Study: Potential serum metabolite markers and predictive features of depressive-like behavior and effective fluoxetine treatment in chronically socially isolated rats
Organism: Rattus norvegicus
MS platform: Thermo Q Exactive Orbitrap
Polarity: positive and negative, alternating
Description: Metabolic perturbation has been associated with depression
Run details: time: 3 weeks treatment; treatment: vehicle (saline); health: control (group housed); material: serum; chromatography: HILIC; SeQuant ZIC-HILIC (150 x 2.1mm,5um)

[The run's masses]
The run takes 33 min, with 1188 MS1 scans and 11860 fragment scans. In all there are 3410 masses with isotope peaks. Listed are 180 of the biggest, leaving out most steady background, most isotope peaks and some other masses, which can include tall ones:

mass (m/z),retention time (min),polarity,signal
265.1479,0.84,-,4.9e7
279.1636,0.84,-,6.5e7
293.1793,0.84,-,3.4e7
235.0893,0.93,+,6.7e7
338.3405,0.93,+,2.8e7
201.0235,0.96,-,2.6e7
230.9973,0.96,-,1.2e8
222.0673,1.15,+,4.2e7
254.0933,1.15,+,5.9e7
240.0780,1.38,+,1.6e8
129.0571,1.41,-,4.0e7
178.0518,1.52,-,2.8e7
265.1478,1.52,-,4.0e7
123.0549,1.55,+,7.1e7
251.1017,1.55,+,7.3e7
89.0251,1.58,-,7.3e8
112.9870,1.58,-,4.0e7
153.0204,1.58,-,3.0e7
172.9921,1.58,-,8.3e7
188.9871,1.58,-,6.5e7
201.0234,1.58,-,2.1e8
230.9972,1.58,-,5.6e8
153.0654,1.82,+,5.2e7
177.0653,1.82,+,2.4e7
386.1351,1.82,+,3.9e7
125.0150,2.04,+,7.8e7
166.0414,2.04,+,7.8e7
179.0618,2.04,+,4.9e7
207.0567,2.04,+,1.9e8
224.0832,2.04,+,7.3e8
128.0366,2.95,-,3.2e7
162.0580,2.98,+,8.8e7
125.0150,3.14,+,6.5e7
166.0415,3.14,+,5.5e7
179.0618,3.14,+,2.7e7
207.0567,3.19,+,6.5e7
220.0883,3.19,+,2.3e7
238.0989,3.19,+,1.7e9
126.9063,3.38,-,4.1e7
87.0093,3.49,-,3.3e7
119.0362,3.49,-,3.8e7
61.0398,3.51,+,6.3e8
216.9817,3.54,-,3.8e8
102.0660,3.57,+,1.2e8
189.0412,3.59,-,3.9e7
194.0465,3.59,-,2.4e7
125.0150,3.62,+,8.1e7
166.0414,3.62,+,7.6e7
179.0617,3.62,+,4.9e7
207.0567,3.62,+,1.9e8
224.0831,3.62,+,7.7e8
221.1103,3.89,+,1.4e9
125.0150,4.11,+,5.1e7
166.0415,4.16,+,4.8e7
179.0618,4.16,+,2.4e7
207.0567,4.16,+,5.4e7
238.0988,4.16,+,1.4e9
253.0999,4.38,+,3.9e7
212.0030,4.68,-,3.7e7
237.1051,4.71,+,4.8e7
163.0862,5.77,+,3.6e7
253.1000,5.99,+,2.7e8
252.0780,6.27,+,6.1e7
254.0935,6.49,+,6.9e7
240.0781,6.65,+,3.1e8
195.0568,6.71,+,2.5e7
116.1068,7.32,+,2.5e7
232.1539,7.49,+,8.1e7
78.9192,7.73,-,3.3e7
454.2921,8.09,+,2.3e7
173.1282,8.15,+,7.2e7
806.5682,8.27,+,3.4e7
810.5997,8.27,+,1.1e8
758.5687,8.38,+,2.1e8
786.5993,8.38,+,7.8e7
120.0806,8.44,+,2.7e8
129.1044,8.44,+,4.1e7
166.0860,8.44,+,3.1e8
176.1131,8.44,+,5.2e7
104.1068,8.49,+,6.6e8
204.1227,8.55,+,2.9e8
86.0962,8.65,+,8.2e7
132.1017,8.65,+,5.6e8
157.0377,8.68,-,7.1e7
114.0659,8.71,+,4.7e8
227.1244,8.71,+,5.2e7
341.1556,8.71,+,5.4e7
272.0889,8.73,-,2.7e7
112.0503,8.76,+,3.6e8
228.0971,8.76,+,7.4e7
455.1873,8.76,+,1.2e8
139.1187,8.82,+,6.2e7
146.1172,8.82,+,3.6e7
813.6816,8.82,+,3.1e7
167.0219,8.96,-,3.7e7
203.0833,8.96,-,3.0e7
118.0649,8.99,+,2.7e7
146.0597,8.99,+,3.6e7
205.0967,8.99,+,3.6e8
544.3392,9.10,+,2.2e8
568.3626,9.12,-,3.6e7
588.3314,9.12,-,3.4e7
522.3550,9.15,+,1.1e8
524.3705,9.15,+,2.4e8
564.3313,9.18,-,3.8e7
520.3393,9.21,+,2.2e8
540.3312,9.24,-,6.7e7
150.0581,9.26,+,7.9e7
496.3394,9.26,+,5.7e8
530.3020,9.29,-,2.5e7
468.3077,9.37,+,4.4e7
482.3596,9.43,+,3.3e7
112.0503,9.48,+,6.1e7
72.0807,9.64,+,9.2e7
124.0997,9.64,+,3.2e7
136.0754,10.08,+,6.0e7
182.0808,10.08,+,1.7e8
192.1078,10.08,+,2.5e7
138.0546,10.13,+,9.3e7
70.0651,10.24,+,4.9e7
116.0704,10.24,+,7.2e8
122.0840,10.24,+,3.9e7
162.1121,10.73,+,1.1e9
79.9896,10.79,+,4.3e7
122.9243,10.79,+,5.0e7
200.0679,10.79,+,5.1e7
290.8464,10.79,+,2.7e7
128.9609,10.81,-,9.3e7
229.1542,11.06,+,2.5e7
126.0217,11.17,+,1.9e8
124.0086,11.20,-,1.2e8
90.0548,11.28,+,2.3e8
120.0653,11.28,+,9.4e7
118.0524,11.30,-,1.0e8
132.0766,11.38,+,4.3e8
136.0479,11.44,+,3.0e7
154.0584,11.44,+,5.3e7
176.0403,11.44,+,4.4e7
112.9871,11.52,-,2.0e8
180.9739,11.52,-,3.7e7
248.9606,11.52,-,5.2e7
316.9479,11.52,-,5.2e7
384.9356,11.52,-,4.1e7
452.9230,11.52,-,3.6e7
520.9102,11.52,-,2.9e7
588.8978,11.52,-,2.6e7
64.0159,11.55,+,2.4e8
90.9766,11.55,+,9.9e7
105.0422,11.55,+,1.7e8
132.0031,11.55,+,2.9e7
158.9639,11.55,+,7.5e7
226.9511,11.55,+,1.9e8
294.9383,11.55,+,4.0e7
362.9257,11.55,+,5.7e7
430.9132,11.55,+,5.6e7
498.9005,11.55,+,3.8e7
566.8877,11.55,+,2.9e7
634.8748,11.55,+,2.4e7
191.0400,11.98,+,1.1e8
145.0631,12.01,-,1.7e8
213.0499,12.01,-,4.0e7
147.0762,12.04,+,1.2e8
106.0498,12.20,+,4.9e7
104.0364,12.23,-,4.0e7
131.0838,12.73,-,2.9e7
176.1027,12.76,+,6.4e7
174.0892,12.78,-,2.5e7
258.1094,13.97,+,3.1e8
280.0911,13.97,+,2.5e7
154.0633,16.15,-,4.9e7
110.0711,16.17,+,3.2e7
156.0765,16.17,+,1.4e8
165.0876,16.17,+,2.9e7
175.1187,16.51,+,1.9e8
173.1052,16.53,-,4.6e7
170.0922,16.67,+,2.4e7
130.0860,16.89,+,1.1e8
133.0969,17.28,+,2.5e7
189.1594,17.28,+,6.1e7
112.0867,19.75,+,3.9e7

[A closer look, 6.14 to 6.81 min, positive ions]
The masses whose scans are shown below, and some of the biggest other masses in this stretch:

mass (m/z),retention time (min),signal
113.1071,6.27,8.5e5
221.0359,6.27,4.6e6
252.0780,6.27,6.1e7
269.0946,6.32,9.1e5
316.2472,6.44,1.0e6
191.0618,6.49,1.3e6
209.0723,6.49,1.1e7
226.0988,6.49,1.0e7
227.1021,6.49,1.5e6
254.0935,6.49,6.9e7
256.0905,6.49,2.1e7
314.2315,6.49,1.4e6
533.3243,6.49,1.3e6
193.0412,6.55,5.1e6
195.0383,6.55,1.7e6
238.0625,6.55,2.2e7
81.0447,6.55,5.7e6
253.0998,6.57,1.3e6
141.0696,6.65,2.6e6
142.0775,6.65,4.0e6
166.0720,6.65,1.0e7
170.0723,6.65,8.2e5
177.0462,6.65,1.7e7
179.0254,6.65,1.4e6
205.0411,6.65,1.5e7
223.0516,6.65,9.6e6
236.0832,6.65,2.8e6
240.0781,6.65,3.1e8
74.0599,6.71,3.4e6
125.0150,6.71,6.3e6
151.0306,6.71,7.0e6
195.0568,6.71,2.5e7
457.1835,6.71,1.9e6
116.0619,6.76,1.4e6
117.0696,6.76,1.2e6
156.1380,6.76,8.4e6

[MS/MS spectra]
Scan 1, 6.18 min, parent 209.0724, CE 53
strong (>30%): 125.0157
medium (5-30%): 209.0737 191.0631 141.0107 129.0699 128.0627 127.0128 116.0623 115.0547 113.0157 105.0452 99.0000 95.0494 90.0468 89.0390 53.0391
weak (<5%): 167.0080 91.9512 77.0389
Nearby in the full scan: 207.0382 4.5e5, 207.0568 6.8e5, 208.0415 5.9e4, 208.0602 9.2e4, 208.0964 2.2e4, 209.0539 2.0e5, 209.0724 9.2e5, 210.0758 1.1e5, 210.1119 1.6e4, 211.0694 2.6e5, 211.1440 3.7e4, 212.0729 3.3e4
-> Composition C12H14ClO+; not identified further.
Peak assignments:
209.0737: C12H14ClO+ precursor
191.0631: C12H12Cl+
141.0107: C7H6ClO+
129.0699: C10H9+
125.0157: C7H6Cl+
115.0547: C9H7+
113.0157: C6H6Cl+
99.0000: C5H4Cl+
95.0494: C6H7O+
89.0390: C7H5+
77.0389: C6H5+
53.0391: C4H5+

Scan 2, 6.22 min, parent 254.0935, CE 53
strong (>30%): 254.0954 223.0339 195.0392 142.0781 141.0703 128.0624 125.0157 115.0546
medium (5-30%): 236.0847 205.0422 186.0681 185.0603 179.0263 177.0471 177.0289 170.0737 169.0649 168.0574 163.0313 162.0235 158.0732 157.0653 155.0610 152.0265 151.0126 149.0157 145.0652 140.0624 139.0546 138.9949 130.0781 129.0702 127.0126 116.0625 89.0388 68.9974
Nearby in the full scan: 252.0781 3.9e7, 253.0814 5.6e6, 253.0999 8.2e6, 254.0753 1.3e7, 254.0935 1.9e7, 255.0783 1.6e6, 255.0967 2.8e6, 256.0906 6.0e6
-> Tentatively Cyclohexanone, 2-(2-chlorophenyl)-6-hydroxy-2-(methylamino), CNC1(c2ccccc2Cl)CCCC(O)C1=O or a related isomer (C13H16ClNO2, [M+H]+).
Peak assignments:
254.0954: C13H17ClNO2+ precursor
236.0847: C13H15ClNO+
205.0422: C12H10ClO+
186.0681: C9H13ClNO+
185.0603: C9H12ClNO+•
179.0263: C10H8ClO+
177.0471: C11H10Cl+
170.0737: C9H13ClN+
168.0574: C9H11ClN+
163.0313: C10H8Cl+
158.0732: C8H13ClN+
157.0653: C11H9O+
152.0265: C8H7ClN+
149.0157: C9H6Cl+
145.0652: C10H9O+
142.0781: C11H10+•
141.0703: C11H9+
140.0624: C11H8+•
139.0546: C11H7+
138.9949: C7H4ClO+
130.0781: C10H10+•
129.0702: C10H9+
128.0624: C10H8+•
125.0157: C7H6Cl+
116.0625: C9H8+•
115.0546: C9H7+
89.0388: C7H5+
68.9974: C3HO2+
Possible structures for C13H16ClNO2 [M+H]+ (probability):
Cyclohexanone, 2-(2-chlorophenyl)-6-hydroxy-2-(methylamino), CNC1(c2ccccc2Cl)CCCC(O)C1=O 0.35
CNC1(c2ccccc2Cl)CCC(O)CC1=O 0.13
4-Hydroxyketamine, CNC1(c2ccccc2Cl)CC(O)CCC1=O 0.06
not listed 0.46

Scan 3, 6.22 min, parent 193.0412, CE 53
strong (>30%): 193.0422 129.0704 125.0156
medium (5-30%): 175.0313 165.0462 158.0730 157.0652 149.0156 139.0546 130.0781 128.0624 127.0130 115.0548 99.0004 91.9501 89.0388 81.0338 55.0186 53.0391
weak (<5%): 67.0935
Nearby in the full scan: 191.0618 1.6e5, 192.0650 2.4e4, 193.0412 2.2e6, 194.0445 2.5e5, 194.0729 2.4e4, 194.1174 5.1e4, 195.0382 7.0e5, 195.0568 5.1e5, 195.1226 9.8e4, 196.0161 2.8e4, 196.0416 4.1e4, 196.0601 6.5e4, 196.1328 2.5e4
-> Composition C11H10ClO+; not identified further.
Peak assignments:
193.0422: C11H10ClO+ precursor
175.0313: C11H8Cl+
165.0462: C10H10Cl+
158.0730: C11H10O+•
157.0652: C11H9O+
149.0156: C9H6Cl+
139.0546: C11H7+
130.0781: C10H10+•
129.0704: C10H9+
128.0624: C10H8+•
125.0156: C7H6Cl+
115.0548: C9H7+
99.0004: C5H4Cl+
89.0388: C7H5+
81.0338: C5H5O+
55.0186: C3H3O+
53.0391: C4H5+

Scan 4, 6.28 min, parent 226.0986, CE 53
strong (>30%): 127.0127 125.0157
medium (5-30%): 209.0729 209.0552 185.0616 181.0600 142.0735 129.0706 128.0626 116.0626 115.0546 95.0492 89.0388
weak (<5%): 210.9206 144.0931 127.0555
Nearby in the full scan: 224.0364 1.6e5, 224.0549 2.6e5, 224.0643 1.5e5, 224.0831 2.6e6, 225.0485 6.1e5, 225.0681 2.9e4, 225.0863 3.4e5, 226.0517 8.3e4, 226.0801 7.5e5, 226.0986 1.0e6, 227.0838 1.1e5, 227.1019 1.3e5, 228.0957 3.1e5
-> Appears at about the same time as scan 1, and together they fit one molecule, C12H13ClO, as [M+H]+ there and [M+NH4]+ here. So this ion is probably C12H17ClNO+.

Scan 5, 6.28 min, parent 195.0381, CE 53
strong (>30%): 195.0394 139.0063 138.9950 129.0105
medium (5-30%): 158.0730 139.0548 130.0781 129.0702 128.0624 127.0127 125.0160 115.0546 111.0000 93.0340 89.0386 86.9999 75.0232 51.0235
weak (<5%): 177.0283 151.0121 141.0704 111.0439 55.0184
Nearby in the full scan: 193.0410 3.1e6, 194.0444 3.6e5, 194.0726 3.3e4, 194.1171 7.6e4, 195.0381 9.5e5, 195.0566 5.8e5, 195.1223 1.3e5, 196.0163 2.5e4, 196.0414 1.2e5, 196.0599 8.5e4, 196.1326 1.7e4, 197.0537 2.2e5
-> Likely formula C11H9ClO ([M+H]+, ion C11H10ClO+). The selected precursor is its M+2 isotope peak.

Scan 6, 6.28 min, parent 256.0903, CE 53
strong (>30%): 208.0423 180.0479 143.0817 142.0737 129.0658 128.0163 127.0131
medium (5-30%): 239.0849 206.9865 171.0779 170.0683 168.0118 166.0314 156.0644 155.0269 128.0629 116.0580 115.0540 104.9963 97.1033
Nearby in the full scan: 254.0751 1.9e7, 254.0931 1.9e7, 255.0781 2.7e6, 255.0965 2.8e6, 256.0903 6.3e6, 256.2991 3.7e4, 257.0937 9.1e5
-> Ion formula probably C13H17ClNO2+. The selected precursor is its M+2 isotope peak.

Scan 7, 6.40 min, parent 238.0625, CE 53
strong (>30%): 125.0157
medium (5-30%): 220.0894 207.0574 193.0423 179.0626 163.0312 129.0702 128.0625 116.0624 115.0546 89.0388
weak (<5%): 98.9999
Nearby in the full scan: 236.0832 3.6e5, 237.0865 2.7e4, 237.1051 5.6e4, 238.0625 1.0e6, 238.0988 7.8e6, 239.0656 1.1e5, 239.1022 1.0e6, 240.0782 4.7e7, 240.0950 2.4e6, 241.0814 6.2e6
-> Composition C12H13ClNO2+; not identified further. Likely class: Benzene and substituted derivatives.
Peak assignments:
193.0423: C11H10ClO+
179.0626: C11H12Cl+
163.0312: C10H8Cl+
129.0702: C10H9+
128.0625: C10H8+•
125.0157: C7H6Cl+
116.0624: C9H8+•
115.0546: C9H7+
98.9999: C5H4Cl+
89.0388: C7H5+

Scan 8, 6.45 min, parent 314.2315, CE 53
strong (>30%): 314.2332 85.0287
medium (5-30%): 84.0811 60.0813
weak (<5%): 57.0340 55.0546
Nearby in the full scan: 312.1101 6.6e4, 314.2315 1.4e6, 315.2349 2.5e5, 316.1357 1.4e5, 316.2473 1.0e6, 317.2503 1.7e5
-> Composition C17H32NO4+; not identified further. Likely class: Fatty Acyls.
Peak assignments:
314.2332: C17H32NO4+ precursor
85.0287: C4H5O2+
84.0811: C5H10N+
60.0813: C3H10N+
57.0340: C3H5O+
55.0546: C4H7+

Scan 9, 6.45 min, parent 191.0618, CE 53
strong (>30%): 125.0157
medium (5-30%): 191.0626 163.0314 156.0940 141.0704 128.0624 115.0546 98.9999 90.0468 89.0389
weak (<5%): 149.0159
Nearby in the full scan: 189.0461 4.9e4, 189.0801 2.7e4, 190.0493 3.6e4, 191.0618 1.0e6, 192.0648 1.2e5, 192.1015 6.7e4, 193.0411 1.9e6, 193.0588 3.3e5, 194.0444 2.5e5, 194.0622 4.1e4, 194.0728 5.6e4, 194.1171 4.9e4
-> This mass peaks at the same time as that of scan 1, and together they fit one molecule, C12H13ClO, as [M+H]+ there and [M+H-H2O]+ here. So this ion is probably C12H12Cl+.
Peak assignments:
191.0626: C12H12Cl+ precursor
163.0314: C10H8Cl+
149.0159: C9H6Cl+
141.0704: C11H9+
128.0624: C10H8+•
125.0157: C7H6Cl+
115.0546: C9H7+
98.9999: C5H4Cl+
89.0389: C7H5+

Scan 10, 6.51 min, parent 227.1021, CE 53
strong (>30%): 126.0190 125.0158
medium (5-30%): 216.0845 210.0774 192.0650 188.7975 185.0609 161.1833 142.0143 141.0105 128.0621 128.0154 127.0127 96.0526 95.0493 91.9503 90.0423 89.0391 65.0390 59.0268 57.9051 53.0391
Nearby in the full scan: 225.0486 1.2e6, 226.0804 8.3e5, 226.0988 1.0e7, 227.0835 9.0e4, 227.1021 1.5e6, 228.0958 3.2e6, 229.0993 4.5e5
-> Ion formula probably C10H15N2O4+.
Peak assignments:
210.0774: C10H12NO4+
142.0143: C5H4NO4+
126.0190: C5H4NO3+
95.0493: C6H7O+
89.0391: C7H5+
65.0390: C5H5+
53.0391: C4H5+
Possible structures for C10H14N2O4 [M+H]+ (probability):
Porphobilinogen, NCc1[nH]cc(CCC(=O)O)c1CC(=O)O 0.14
not listed 0.86

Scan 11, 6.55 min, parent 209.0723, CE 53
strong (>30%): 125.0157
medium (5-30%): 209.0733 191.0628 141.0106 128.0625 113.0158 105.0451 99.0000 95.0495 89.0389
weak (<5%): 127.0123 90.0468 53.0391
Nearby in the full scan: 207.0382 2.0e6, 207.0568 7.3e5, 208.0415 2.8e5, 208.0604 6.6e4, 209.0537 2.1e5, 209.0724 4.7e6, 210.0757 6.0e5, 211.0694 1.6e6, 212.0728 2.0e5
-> Composition C12H14ClO+; not identified further.
Peak assignments:
209.0733: C12H14ClO+ precursor
191.0628: C12H12Cl+
141.0106: C7H6ClO+
125.0157: C7H6Cl+
113.0158: C6H6Cl+
99.0000: C5H4Cl+
95.0495: C6H7O+
89.0389: C7H5+
53.0391: C4H5+
Possible structures for C12H13ClO [M+H]+ (probability):
6-(2-chlorophenyl)bicyclo[3.1.0]hexan-6-ol, OC1(c2ccccc2Cl)C2CCCC21 0.05
(2-chlorophenyl)-cyclopentylmethanone, O=C(c1ccccc1Cl)C1CCCC1 0.04
1-(2-chlorophenyl)cyclopentane-1-carbaldehyde, O=CC1(c2ccccc2Cl)CCCC1 0.04
2-(2-chlorophenyl)cyclohexan-1-one, O=C1CCCCC1c1ccccc1Cl 0.03
not listed 0.84

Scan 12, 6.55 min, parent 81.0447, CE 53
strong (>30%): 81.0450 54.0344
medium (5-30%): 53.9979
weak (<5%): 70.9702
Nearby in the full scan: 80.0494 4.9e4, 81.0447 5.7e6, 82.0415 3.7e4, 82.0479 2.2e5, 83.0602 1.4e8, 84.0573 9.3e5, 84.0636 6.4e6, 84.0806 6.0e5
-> Composition C4H5N2+; not identified further.
Peak assignments:
81.0450: C4H5N2+ precursor
54.0344: C3H4N+
Possible structures for C4H4N2 [M+H]+ (probability):
Pyrimidine, c1cncnc1 0.14
Pyrazine, c1cnccn1 0.08
not listed 0.78

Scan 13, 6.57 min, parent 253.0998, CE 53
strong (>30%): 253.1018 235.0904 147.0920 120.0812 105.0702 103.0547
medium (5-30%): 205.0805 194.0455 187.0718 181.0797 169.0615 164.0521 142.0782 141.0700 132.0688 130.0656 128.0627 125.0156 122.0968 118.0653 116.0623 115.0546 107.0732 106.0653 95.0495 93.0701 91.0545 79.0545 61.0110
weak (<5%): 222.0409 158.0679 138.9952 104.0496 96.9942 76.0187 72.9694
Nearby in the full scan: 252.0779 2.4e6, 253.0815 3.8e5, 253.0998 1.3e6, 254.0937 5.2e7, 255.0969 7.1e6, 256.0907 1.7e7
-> Likely formula C12H16N2O2S ([M+H]+, ion C12H17N2O2S+). Likely class: Benzene and substituted derivatives.
Peak assignments:
253.1018: C12H17N2O2S+ precursor
235.0904: C12H15N2OS+
205.0805: C11H13N2S+
181.0797: C9H13N2S+
147.0920: C9H11N2+
141.0700: C11H9+
132.0688: C8H8N2+•
130.0656: C9H8N+
122.0968: C8H12N+
120.0812: C8H10N+
118.0653: C8H8N+
115.0546: C9H7+
107.0732: C7H9N+•
106.0653: C7H8N+
105.0702: C8H9+
104.0496: C7H6N+
103.0547: C8H7+
95.0495: C6H7O+
93.0701: C7H9+
91.0545: C7H7+
79.0545: C6H7+
61.0110: C2H5S+

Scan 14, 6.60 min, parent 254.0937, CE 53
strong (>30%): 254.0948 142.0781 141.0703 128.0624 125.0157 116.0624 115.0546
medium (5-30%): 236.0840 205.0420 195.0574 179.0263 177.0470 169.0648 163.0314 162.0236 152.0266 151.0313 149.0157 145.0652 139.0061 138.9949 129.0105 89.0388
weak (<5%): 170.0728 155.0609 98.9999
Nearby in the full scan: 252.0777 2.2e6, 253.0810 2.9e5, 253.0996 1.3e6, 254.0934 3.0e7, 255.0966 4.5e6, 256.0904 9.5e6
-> Likely formula C13H16ClNO2 ([M+H]+, ion C13H17ClNO2+).
Peak assignments:
254.0948: C13H17ClNO2+ precursor
236.0840: C13H15ClNO+
205.0420: C12H10ClO+
195.0574: C11H12ClO+
179.0263: C10H8ClO+
177.0470: C11H10Cl+
170.0728: C9H13ClN+
163.0314: C10H8Cl+
152.0266: C8H7ClN+
151.0313: C9H8Cl+
149.0157: C9H6Cl+
145.0652: C10H9O+
142.0781: C11H10+•
141.0703: C11H9+
138.9949: C7H4ClO+
129.0105: C6H6ClO+
128.0624: C10H8+•
125.0157: C7H6Cl+
116.0624: C9H8+•
115.0546: C9H7+
98.9999: C5H4Cl+
89.0388: C7H5+
Possible structures for C13H16ClNO2 [M+H]+ (probability):
Cyclohexanone, 2-(2-chlorophenyl)-6-hydroxy-2-(methylamino), CNC1(c2ccccc2Cl)CCCC(O)C1=O 0.48
CNC1(c2ccccc2Cl)CCC(O)CC1=O 0.06
not listed 0.46

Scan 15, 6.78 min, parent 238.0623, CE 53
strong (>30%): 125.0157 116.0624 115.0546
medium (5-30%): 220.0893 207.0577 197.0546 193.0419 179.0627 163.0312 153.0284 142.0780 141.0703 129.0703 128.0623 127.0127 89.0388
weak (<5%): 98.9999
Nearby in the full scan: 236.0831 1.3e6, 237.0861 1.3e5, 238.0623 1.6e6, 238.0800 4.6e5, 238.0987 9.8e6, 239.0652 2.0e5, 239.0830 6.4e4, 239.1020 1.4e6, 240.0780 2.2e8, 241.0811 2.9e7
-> Composition C12H13ClNO2+; not identified further. Likely class: Benzene and substituted derivatives.
Peak assignments:
193.0419: C11H10ClO+
179.0627: C11H12Cl+
163.0312: C10H8Cl+
141.0703: C11H9+
129.0703: C10H9+
128.0623: C10H8+•
125.0157: C7H6Cl+
116.0624: C9H8+•
115.0546: C9H7+
98.9999: C5H4Cl+
89.0388: C7H5+

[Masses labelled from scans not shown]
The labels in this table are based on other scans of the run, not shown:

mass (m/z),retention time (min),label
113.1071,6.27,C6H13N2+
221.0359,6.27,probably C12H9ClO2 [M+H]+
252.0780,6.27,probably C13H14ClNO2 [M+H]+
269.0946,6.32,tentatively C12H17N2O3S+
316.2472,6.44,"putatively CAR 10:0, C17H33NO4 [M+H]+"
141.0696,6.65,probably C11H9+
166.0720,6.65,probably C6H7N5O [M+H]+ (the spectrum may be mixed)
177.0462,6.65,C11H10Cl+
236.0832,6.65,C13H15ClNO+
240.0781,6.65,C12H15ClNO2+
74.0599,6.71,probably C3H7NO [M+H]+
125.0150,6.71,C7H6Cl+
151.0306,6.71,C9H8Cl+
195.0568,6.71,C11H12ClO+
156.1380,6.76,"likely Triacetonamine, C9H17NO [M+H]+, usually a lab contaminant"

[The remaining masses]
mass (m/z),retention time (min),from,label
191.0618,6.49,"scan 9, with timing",probably [M+H-H2O]+ of the molecule that gives 209.0723 (C12H13ClO)
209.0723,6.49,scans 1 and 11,"C12H14ClO+, which with 226.0988 and 191.0618 fits [M+H]+ of C12H13ClO"
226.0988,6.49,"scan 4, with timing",probably [M+NH4]+ of the molecule that gives 209.0723 (C12H13ClO)
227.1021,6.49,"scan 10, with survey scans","probably an isotope peak of 226.0988, and not the ion that its scan alone suggests"
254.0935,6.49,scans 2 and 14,"tentatively Cyclohexanone, 2-(2-chlorophenyl)-6-hydroxy-2-(methylamino) or an isomer, C13H16ClNO2 [M+H]+"
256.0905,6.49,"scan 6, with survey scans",probably an isotope peak of 254.0935
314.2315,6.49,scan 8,C17H32NO4+
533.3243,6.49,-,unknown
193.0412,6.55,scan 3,C11H10ClO+
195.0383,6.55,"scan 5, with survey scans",probably an isotope peak of 193.0412
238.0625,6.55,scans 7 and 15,C12H13ClNO2+
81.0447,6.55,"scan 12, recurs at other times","C4H5N2+ (perhaps background, or a peak's tail)"
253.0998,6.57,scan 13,probably C12H16N2O2S [M+H]+
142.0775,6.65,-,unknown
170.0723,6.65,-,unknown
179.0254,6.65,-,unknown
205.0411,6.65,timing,probably [M+H-H2O]+ of the molecule that gives 240.0781 (C12H11ClO2)
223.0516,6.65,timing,probably [M+H]+ of the molecule that gives 240.0781 (C12H11ClO2)
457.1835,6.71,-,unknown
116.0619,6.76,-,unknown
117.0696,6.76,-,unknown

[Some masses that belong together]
- At 6.49 min, 3 masses probably come from one molecule, C12H13ClO: 209.0723 [M+H]+, 226.0988 [M+NH4]+ and 191.0618 [M+H-H2O]+.
- At 6.65 min, 3 masses probably come from one molecule, C12H11ClO2: 240.0781 [M+NH4]+, 223.0516 [M+H]+ and 205.0411 [M+H-H2O]+.